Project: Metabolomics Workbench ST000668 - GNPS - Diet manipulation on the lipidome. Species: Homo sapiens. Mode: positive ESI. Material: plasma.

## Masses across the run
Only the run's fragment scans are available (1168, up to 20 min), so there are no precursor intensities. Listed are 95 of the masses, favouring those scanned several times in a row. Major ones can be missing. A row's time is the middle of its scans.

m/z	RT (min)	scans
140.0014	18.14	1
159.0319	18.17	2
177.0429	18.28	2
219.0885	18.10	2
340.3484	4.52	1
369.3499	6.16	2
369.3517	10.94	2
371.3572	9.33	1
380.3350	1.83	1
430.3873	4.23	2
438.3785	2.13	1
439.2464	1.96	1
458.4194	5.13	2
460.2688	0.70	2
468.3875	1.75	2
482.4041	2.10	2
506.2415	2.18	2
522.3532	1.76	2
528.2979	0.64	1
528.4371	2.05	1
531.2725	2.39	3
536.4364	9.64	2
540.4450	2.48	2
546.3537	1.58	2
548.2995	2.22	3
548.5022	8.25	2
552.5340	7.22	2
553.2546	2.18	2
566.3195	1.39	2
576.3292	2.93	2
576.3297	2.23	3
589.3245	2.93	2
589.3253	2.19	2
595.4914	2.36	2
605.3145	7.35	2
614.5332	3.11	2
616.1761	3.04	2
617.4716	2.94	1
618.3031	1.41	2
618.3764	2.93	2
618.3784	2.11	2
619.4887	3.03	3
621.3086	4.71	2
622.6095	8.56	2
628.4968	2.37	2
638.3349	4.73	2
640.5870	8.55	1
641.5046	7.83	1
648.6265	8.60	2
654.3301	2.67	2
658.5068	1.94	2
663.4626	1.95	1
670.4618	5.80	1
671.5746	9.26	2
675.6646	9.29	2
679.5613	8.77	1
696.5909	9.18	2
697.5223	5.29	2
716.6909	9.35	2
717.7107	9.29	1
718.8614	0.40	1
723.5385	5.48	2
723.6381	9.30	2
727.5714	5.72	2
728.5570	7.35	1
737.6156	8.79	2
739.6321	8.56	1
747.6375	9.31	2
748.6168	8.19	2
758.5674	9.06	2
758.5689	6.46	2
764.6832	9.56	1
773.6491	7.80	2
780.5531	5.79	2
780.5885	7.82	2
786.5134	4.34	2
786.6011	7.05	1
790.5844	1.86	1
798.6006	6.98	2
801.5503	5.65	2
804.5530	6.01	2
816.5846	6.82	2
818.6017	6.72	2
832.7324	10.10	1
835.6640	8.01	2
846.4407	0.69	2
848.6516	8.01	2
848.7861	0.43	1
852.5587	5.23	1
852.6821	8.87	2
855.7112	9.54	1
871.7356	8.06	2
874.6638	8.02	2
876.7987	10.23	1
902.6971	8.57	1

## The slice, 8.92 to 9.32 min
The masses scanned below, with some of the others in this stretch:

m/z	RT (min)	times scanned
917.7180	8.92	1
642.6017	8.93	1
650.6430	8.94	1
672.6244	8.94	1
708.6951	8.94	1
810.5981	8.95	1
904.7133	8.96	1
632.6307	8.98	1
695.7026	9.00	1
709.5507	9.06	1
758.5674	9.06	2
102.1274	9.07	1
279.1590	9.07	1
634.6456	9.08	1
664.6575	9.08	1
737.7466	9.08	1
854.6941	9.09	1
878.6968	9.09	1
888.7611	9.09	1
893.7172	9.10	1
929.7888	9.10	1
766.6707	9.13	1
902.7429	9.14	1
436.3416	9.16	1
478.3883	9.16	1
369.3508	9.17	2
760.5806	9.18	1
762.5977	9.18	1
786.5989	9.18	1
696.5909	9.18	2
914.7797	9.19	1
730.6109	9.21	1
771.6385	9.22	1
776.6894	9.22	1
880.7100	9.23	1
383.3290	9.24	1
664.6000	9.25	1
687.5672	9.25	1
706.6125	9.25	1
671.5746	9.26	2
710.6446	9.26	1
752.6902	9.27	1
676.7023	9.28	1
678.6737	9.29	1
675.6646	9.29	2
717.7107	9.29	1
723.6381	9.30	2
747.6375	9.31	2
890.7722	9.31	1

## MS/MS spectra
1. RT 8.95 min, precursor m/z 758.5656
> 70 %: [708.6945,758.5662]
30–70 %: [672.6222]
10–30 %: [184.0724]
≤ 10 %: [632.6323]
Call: Tentative composition C42H81NO8P+. Much of the strong signal is not assigned to this ion.

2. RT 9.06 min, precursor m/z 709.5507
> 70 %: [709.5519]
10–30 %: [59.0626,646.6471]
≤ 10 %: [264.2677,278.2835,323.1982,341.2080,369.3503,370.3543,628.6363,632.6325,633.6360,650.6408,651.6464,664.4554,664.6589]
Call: Ion formula C47H74NaO3+; adduct and structure open. This ion alone may not settle the call.

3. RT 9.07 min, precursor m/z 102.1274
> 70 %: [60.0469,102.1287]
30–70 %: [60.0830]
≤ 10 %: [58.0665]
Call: Tentative composition C6H16N+.

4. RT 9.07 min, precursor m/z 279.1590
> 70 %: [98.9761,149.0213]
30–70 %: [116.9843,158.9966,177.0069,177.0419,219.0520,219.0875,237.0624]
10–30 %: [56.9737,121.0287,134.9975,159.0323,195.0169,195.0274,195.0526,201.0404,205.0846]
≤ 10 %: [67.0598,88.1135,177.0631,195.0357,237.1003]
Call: Ion formula C16H23O4+; adduct and structure open. Much of the strong signal is not assigned to this ion.

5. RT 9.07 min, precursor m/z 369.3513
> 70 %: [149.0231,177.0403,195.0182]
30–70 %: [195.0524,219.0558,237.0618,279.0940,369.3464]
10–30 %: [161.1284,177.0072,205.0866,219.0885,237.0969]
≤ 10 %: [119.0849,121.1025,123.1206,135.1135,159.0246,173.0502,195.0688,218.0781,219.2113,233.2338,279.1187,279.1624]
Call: Ion formula C27H45+; adduct and structure open. A better scan would help confirm this. Much of the strong signal is not assigned to this ion.

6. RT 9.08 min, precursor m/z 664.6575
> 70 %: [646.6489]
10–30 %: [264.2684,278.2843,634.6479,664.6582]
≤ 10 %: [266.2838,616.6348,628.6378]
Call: Ion formula C43H86NO3+; adduct and structure open.
Peak formulas, by exact mass: 664.6582 = C43H86NO3+ (precursor) | 646.6489 = C43H84NO2+ | 634.6479 = C42H84NO2+ | 628.6378 = C43H82NO+ | 616.6348 = C42H82NO+ | 278.2843 = C19H36N+ | 266.2838 = C18H36N+ | 264.2684 = C18H34N+

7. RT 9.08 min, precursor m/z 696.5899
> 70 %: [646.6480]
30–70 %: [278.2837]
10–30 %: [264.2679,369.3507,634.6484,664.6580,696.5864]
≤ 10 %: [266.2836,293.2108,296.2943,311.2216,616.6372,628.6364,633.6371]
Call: Tentative composition C45H78NO4+. Much of the strong signal is not assigned to this ion.

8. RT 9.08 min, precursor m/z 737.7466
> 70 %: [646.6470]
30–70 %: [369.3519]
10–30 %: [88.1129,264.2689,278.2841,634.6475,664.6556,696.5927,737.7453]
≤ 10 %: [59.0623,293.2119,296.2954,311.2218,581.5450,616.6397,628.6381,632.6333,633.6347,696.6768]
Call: Low-mass fragments fit 88.1129 C5H14N+. Formula candidates: C47H97N2O3+, score 0.24.

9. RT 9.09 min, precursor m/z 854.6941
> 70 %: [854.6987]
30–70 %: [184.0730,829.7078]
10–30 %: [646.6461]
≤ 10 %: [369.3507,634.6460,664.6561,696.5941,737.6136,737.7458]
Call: ether phosphatidylcholine; PC O-42:3; C50H96NO7P; [M+H]+. Sum composition; the individual chains are not resolved.
Peak formulas, by exact mass: 854.6987 = C50H97NO7P+ (precursor) | 696.5941 = C38H83NO7P+ | 369.3507 = C27H45+ | 184.0730 = C5H15NO4P+

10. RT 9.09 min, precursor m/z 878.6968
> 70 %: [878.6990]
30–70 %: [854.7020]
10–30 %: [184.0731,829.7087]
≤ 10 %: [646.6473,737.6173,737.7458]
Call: Tentative composition C52H97NO7P+.

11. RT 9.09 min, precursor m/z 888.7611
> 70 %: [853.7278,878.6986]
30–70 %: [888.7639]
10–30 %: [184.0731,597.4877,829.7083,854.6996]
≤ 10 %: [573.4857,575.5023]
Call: Ion formula C55H102NO7+; adduct and structure open. A better scan would help confirm this.

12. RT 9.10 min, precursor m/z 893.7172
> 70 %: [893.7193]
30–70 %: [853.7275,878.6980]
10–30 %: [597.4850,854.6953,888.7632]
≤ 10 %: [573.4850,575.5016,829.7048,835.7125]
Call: Tentative composition C57H97O7+. This ion alone may not settle the call.
Peak formulas, by exact mass: 893.7193 = C57H97O7+ (precursor) | 829.7048 = C56H93O4+ | 597.4850 = C39H65O4+ | 575.5016 = C37H67O4+ | 573.4850 = C37H65O4+

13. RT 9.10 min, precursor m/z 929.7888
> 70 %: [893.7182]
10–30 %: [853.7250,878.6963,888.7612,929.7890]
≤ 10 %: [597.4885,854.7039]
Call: Tentative composition C57H105N2O7+. This ion alone may not settle the call. Much of the strong signal is not assigned to this ion.

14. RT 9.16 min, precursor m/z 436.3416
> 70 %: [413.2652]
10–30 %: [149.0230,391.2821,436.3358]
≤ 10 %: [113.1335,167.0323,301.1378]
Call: Tentative composition C26H46NO4+. Possibly formed in the source. Much of the strong signal is not assigned to this ion.

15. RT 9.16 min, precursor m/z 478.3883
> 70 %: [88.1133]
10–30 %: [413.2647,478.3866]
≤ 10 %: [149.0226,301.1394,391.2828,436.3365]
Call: Tentative composition C29H52NO4+. A better scan would help confirm this.
Peak formulas, by exact mass: 478.3866 = C29H52NO4+ (precursor) | 149.0226 = C8H5O3+ | 88.1133 = C5H14N+

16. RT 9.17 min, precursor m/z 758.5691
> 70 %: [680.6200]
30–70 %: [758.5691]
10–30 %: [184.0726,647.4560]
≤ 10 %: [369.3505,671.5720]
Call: Tentative composition C42H81NO8P+. Much of the strong signal is not assigned to this ion.

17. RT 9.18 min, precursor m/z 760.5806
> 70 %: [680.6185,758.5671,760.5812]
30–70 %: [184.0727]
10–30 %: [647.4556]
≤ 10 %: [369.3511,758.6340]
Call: Ion formula C42H83NO8P+; adduct and structure open. Class: Glycerophospholipids.
Peak formulas, by exact mass: 760.5812 = C42H83NO8P+ (precursor) | 680.6185 = C42H82NO5+ | 369.3511 = C27H45+ | 184.0727 = C5H15NO4P+

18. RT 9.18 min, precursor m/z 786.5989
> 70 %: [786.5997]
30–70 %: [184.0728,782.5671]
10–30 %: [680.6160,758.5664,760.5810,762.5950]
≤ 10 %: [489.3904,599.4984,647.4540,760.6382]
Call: Lipid: PC 36:2 (C44H84NO8P, [M+H]+).
Peak formulas, by exact mass: 786.5997 = C44H85NO8P+ (precursor) | 760.5810 = C42H83NO8P+ | 758.5664 = C42H81NO8P+ | 184.0728 = C5H15NO4P+

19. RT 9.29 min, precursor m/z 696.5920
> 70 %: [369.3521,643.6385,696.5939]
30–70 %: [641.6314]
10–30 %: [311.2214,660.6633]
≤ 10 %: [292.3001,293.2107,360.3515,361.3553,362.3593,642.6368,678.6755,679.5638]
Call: Ion C45H78NO4+, likely [M+NH4]+ of C45H74O4; structure open.

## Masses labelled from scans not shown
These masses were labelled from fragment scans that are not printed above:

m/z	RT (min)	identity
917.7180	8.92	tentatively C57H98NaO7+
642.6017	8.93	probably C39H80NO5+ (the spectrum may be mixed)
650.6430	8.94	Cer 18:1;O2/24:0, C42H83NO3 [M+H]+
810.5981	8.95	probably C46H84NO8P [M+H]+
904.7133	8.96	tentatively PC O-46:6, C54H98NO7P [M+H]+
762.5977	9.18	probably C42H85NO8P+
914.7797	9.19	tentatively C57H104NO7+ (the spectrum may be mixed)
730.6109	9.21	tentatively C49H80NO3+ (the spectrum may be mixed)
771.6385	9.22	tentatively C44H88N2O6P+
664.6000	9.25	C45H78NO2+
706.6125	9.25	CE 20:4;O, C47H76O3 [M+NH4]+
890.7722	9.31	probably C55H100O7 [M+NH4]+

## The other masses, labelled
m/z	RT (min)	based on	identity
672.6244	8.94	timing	probably [M+Na]+ of the molecule that gives 650.6430 (Cer 18:1;O2/24:0)
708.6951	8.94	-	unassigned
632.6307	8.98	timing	probably [M+H-H2O]+ of the molecule that gives 650.6430 (Cer 18:1;O2/24:0)
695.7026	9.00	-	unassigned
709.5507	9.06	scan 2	probably C47H74NaO3+
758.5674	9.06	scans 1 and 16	tentatively C42H81NO8P+ (the spectrum may be mixed)
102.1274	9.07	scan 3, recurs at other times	tentatively C6H16N+ (perhaps background, or a peak's tail)
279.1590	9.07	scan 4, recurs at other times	probably C16H23O4+ (the spectrum may be mixed) (perhaps background, or a peak's tail)
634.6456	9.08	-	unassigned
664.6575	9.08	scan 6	C43H86NO3+
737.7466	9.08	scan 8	unassigned
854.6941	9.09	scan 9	PC O-42:3, C50H96NO7P [M+H]+
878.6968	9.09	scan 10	tentatively C52H97NO7P+
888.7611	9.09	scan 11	probably C55H102NO7+
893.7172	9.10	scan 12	tentatively C57H97O7+
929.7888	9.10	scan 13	tentatively C57H105N2O7+ (the spectrum may be mixed)
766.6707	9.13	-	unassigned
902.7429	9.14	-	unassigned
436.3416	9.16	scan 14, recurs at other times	tentatively C26H46NO4+ (the spectrum may be mixed) (perhaps background, or a peak's tail)
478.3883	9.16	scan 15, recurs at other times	tentatively C29H52NO4+ (perhaps background, or a peak's tail)
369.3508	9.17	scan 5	probably C27H45+ (the spectrum may be mixed)
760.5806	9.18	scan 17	C42H83NO8P+
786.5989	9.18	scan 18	PC 36:2, C44H84NO8P [M+H]+
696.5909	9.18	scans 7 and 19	probably C45H74O4 [M+NH4]+
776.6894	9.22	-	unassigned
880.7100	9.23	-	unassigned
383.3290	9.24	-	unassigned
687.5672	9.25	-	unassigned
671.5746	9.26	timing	probably [M+H-H2O]+ of the molecule that gives 706.6125 (CE 20:4;O)
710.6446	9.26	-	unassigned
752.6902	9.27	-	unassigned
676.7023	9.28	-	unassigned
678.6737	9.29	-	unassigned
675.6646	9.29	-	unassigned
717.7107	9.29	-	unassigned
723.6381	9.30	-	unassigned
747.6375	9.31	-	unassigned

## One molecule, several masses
- At 8.94 min, 3 masses probably come from one molecule, Cer 18:1;O2/24:0 (C42H83NO3): 650.6430 [M+H]+, 672.6244 [M+Na]+ and 632.6307 [M+H-H2O]+.
- At 9.25 min, 2 masses probably come from one molecule, CE 20:4;O (C47H76O3): 706.6125 [M+NH4]+ and 671.5746 [M+H-H2O]+.